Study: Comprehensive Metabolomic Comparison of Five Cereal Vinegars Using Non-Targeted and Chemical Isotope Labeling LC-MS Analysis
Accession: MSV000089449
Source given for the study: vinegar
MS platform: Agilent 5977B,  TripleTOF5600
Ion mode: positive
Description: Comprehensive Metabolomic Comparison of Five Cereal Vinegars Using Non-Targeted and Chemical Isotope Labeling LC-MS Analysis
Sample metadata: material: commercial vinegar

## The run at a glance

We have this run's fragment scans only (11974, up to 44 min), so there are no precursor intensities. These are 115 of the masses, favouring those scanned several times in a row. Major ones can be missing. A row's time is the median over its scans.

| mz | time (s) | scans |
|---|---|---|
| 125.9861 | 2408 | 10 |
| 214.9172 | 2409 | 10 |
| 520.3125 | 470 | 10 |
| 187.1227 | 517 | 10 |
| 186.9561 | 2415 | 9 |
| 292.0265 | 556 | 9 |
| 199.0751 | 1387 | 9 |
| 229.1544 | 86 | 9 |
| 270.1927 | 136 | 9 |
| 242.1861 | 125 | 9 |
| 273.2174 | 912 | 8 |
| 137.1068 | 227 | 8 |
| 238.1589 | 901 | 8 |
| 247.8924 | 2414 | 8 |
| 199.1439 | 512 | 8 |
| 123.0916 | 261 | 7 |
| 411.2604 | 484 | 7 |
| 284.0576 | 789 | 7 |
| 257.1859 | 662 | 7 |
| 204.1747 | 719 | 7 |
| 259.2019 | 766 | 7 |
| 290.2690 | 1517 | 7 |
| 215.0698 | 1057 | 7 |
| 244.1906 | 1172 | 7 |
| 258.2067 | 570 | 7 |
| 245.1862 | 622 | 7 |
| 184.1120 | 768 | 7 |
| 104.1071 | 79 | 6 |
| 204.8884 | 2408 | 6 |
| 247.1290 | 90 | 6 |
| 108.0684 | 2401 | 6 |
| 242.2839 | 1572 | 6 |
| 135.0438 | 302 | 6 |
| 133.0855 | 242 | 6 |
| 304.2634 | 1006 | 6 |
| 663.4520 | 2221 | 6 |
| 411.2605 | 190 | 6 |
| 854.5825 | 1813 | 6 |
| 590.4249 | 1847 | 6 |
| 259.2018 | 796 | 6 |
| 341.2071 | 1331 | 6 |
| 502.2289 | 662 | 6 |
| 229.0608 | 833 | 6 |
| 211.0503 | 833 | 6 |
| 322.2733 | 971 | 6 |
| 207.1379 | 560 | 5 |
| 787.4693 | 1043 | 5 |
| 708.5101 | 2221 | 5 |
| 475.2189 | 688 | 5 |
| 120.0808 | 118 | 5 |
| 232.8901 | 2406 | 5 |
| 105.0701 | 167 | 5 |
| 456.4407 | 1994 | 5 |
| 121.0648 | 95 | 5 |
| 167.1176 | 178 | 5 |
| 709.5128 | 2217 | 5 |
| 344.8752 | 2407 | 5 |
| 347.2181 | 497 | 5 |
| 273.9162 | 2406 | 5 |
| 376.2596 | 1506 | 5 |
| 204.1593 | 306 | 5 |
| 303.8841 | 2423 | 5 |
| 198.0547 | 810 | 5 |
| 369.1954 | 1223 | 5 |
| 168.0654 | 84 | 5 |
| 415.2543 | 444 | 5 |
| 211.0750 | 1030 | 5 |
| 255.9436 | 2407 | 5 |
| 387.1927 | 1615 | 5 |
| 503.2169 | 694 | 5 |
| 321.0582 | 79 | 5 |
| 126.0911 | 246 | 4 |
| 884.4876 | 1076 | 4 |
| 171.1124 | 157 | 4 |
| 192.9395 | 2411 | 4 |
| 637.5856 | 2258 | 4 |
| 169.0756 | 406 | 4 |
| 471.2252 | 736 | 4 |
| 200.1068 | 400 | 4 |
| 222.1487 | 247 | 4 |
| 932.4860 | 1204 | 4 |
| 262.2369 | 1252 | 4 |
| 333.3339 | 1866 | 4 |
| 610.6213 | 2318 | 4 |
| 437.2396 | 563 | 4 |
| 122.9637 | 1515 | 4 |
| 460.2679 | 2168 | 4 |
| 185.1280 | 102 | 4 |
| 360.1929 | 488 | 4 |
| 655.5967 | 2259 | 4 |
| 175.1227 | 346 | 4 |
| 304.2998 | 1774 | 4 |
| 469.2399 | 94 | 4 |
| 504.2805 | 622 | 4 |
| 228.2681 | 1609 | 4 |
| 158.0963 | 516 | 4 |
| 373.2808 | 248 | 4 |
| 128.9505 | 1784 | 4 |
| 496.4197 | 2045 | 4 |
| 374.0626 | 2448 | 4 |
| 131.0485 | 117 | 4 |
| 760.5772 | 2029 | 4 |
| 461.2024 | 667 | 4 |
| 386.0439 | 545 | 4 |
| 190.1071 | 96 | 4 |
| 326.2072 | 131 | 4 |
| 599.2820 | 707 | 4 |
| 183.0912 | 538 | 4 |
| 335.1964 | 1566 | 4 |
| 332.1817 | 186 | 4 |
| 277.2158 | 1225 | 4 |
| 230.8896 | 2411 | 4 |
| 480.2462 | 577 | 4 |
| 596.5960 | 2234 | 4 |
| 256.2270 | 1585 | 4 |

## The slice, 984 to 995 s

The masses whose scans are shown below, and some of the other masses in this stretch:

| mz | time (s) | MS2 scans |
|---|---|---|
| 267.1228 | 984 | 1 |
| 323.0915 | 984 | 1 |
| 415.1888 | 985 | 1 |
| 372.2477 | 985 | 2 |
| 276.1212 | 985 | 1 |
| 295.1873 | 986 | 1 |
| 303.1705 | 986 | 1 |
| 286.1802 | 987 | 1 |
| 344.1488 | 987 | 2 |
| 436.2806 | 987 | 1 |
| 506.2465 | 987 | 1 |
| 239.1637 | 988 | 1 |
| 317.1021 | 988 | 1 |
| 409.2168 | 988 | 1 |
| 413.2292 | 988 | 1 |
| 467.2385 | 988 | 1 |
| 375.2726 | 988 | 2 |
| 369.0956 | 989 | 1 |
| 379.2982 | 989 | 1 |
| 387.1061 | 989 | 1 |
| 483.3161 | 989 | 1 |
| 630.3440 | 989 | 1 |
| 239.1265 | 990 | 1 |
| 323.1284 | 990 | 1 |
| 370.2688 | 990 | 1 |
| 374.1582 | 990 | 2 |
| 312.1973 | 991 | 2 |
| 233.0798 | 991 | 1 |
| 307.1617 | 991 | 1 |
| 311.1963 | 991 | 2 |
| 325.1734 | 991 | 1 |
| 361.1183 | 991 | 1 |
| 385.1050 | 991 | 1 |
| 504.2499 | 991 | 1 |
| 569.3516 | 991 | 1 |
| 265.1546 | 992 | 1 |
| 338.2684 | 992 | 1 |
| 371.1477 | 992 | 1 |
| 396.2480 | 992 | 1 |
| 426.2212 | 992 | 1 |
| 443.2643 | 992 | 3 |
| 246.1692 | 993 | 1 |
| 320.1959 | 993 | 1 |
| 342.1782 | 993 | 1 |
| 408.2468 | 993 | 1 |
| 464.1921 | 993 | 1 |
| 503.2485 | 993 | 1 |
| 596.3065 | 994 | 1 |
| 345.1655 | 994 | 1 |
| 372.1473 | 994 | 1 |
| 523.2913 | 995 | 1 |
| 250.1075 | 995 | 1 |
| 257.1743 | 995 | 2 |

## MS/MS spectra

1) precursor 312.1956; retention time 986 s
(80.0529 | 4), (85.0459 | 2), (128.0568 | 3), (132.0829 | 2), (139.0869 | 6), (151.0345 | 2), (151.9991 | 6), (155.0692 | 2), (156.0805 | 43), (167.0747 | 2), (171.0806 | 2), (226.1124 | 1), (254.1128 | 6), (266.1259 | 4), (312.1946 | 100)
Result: By mass alone: 156.0805 C11H10N+. Formula candidates: C20H26NO2+, score 0.10. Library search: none.

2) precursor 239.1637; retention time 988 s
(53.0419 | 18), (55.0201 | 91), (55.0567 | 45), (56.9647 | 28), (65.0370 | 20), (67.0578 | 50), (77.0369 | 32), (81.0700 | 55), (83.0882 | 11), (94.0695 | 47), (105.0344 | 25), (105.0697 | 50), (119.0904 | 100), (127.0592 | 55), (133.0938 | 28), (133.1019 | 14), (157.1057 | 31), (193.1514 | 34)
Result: By mass alone: 133.1019 C10H13+, 105.0697 C8H9+, 81.0700 C6H9+. Formula: undetermined. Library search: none.

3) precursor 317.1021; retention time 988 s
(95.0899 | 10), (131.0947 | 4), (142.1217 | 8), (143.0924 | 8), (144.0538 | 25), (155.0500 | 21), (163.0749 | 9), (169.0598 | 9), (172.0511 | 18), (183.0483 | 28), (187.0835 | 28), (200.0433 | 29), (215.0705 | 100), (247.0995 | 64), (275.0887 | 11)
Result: Best ion formula, uncertain: C17H17O6+.

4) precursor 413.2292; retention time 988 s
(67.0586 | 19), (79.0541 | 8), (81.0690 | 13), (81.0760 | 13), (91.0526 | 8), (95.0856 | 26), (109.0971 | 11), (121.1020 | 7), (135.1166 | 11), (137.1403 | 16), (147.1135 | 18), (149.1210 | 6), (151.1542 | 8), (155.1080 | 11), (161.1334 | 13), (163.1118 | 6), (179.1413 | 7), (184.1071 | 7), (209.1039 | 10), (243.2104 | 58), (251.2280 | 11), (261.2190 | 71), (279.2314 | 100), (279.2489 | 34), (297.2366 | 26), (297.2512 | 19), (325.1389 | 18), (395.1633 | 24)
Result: Best ion formula, uncertain: C23H34NaO5+. (p = 0.75).
Assigned peaks:
  79.0541: C6H7+
  81.0690: C6H9+
  95.0856: C7H11+
  121.1020: C9H13+
  135.1166: C10H15+
  155.1080: C9H15O2+
  161.1334: C12H17+
  163.1118: C11H15O+
  179.1413: C10H20NaO+
  261.2190: C16H30NaO+

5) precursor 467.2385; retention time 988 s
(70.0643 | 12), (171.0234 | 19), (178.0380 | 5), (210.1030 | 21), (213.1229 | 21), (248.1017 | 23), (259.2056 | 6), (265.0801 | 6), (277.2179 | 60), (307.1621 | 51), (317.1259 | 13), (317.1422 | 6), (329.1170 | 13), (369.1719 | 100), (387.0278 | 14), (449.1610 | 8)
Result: By mass alone: 70.0643 C4H8N+. Formula candidates: C23H35N2O8+, score 0.13. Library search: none.

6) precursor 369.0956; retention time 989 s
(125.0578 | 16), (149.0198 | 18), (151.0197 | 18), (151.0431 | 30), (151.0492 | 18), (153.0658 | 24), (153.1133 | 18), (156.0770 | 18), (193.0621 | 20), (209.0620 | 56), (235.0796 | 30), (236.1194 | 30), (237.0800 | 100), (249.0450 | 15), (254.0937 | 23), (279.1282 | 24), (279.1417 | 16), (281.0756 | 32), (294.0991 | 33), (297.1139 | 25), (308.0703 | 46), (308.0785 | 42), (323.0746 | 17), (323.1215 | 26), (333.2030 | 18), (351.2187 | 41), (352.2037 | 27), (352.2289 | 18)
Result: By mass alone: 153.1133 C7H13N4+. Formula: undetermined. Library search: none.

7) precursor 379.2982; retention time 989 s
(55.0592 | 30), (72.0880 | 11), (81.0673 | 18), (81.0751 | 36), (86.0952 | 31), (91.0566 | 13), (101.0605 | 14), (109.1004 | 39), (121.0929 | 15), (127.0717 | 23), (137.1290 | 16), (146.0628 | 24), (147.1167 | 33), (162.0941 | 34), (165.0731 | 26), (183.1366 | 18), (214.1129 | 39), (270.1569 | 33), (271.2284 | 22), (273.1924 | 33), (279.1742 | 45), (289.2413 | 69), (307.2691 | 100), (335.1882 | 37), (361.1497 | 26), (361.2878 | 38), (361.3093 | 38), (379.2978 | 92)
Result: Precursor loses H2O to 361.2878. By mass alone: 147.1167 C11H15+, 101.0605 C5H9O2+. Formula: undetermined. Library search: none.

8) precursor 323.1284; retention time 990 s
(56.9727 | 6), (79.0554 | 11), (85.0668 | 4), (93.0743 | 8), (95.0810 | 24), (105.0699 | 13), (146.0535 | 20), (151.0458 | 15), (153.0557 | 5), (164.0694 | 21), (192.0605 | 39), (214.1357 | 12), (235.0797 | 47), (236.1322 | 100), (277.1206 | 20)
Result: By mass alone: 153.0557 C8H9O3+, 105.0699 C8H9+, 79.0554 C6H7+. Formula: undetermined. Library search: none.

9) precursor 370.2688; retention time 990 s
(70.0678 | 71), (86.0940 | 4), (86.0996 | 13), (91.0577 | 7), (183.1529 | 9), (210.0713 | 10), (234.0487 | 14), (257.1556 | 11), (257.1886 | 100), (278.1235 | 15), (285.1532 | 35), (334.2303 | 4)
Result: Best ion formula, uncertain: C19H36N3O4+.

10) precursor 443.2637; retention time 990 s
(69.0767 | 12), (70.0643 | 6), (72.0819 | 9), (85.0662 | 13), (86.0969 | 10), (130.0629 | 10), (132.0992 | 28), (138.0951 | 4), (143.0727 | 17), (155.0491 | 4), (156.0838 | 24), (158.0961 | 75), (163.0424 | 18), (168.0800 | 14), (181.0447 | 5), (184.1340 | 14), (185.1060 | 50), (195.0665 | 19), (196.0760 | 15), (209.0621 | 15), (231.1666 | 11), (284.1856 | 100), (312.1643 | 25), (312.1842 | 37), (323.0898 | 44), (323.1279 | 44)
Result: By mass alone: 158.0961 C11H12N+, 86.0969 C5H12N+, 72.0819 C4H10N+, 70.0643 C4H8N+. Formula: undetermined. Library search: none.

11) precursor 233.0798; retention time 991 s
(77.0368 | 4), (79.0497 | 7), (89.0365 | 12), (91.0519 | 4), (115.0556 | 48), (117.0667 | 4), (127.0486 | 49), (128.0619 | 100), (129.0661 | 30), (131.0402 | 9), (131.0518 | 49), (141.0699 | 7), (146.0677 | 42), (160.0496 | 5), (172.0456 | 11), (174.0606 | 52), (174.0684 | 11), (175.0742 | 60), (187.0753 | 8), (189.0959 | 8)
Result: Ion formula C13H13O4+; adduct and structure open. Some main peaks are unassigned, so the spectrum may be mixed.

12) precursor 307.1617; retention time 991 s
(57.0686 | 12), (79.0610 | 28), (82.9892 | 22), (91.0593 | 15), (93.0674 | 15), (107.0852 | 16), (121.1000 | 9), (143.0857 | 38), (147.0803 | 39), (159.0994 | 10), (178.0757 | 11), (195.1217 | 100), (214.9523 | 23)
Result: By mass alone: 107.0852 C8H11+. Formula: undetermined. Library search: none.

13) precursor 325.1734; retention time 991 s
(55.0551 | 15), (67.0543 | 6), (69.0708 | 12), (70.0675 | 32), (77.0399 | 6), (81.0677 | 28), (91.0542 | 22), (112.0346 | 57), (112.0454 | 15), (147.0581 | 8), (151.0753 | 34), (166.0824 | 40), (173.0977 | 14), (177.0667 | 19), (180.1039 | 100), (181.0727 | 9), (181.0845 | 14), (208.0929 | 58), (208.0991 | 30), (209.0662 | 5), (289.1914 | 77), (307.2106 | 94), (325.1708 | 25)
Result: By mass alone: 91.0542 C7H7+, 69.0708 C5H9+, 67.0543 C5H7+, 55.0551 C4H7+. Often a marker: 91.0542 (benzyl or tropylium); isomers are possible. Formula: undetermined. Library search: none.

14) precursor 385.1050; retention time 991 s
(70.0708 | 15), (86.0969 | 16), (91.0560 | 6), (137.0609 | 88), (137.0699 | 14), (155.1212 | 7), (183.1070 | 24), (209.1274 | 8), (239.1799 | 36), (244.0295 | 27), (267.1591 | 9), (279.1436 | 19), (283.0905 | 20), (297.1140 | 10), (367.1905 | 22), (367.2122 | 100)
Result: By mass alone: 137.0609 C8H9O2+, 86.0969 C5H12N+. Often a marker: 86.0969 (leucine or isoleucine immonium); isomers are possible. Formula: undetermined. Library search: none.

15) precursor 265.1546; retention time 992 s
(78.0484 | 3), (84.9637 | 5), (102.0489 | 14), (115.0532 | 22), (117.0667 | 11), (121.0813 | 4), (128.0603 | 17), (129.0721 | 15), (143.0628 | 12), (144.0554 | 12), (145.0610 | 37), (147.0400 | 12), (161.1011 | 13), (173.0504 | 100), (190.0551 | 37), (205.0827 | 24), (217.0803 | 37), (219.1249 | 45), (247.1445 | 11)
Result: Precursor loses H2O to 247.1445. Formula: undetermined. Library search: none.

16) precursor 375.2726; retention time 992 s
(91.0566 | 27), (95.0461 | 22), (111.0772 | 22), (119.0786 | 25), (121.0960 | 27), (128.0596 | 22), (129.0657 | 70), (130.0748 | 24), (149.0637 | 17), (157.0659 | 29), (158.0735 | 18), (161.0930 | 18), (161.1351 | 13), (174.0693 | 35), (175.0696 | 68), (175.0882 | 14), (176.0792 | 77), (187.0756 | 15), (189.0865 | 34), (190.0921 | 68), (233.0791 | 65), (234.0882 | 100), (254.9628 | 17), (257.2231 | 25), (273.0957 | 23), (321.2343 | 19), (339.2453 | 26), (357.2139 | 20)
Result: By mass alone: 129.0657 C5H9N2O2+. Formula: undetermined. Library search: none.

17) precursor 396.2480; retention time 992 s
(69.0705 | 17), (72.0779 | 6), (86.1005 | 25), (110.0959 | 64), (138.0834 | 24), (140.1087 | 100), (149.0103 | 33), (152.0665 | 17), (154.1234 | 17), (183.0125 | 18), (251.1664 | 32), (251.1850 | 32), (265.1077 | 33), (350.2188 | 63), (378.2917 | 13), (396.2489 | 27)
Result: By mass alone: 154.1234 C9H16NO+, 69.0705 C5H9+. Formula: undetermined. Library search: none.

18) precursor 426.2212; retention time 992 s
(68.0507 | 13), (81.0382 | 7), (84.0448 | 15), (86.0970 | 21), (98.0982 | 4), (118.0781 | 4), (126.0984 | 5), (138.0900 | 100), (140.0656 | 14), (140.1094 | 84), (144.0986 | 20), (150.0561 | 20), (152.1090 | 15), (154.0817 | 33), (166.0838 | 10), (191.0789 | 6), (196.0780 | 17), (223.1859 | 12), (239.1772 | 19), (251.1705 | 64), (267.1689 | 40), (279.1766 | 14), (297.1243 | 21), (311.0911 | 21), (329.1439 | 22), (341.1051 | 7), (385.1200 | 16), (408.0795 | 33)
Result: By mass alone: 86.0970 C5H12N+, 84.0448 C4H6NO+, 68.0507 C4H6N+. Often a marker: 86.0970 (leucine or isoleucine immonium); isomers are possible. Formula: undetermined. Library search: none.

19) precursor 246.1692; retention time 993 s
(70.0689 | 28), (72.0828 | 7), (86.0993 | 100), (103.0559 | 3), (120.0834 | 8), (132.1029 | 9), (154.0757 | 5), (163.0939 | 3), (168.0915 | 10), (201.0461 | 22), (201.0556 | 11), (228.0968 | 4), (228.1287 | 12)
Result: Best ion formula, uncertain: C12H24NO4+. Some main peaks are unassigned, so the spectrum may be mixed.

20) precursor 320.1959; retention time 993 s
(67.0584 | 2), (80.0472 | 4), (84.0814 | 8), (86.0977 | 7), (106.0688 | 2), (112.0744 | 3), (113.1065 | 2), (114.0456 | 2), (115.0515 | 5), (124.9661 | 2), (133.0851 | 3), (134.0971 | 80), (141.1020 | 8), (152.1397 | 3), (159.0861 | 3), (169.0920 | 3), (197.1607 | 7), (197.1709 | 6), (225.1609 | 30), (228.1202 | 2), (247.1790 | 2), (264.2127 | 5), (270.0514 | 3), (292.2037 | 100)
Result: Best ion formula, uncertain: C17H26N3O3+. (p = 0.73).
Assigned peaks:
  84.0814: C5H10N+
  86.0977: C5H12N+
  134.0971: C9H12N+
  141.1020: C7H13N2O+
  225.1609: C12H21N2O2+
  292.2037: C16H26N3O2+

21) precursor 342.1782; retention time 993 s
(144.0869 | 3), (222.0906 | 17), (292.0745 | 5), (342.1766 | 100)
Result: Best ion formula, uncertain: C17H25N3NaO3+. Another ion of the same compound would help confirm this. (p = 0.71)

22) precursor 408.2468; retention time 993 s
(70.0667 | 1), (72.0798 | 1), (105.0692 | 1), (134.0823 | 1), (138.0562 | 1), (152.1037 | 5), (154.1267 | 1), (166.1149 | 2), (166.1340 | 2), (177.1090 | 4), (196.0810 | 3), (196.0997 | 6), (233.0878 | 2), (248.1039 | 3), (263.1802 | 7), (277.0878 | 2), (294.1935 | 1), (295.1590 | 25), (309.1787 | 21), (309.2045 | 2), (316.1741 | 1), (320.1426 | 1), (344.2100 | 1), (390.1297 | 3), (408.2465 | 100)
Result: Best ion formula, uncertain: C19H35N3NaO5+. Another ion of the same compound would help confirm this.

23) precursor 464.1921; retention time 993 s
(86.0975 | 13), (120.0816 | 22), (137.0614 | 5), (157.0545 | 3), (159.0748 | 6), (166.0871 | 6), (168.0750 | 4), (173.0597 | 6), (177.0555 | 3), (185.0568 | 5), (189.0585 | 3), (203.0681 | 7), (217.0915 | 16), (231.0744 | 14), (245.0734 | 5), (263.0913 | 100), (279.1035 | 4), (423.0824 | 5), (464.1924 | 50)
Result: By mass alone: 120.0816 C8H10N+, 86.0975 C5H12N+. Often a marker: 120.0816 (phenylalanine immonium); isomers are possible. Formula: undetermined. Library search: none.

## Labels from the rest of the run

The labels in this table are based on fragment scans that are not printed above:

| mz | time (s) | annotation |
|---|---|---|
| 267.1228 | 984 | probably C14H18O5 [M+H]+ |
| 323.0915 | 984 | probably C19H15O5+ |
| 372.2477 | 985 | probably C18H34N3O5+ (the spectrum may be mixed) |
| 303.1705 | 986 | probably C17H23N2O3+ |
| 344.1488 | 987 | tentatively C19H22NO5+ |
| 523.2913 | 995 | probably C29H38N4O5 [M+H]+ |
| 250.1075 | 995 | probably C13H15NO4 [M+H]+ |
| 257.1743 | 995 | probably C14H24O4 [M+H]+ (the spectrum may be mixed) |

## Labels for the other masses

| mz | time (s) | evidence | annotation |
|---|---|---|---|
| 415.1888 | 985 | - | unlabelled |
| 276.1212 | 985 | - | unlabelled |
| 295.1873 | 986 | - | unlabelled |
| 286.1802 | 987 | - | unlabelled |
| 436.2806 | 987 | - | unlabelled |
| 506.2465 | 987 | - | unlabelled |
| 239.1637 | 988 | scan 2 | unlabelled |
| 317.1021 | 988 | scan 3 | tentatively C17H17O6+ |
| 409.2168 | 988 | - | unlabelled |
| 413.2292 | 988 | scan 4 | tentatively C23H34NaO5+ |
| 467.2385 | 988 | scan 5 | unlabelled |
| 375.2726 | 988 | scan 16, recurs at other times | unlabelled (perhaps background, or a peak's tail) |
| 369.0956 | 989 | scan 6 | unlabelled |
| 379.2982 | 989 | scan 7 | unlabelled |
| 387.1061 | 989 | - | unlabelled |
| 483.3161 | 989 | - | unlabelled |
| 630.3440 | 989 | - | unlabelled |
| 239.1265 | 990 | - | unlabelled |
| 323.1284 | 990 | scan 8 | unlabelled |
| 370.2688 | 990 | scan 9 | tentatively C19H36N3O4+ |
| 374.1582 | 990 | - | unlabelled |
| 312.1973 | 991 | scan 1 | unlabelled |
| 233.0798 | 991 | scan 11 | probably C13H13O4+ (the spectrum may be mixed) |
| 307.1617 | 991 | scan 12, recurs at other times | unlabelled (perhaps background, or a peak's tail) |
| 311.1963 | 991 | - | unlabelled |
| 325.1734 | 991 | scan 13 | unlabelled |
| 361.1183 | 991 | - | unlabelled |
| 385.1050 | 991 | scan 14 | unlabelled |
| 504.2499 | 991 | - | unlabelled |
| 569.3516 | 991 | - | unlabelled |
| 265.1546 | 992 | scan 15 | unlabelled |
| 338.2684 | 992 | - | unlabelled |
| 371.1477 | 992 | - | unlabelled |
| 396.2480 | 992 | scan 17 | unlabelled |
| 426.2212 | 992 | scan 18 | unlabelled |
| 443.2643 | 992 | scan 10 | unlabelled |
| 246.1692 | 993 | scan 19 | tentatively C12H24NO4+ (the spectrum may be mixed) |
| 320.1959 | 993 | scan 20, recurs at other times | tentatively C17H26N3O3+ (perhaps background, or a peak's tail) |
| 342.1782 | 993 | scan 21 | tentatively C17H25N3NaO3+ |
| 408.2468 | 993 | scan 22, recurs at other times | tentatively C19H35N3NaO5+ (perhaps background, or a peak's tail) |
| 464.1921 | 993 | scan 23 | unlabelled |
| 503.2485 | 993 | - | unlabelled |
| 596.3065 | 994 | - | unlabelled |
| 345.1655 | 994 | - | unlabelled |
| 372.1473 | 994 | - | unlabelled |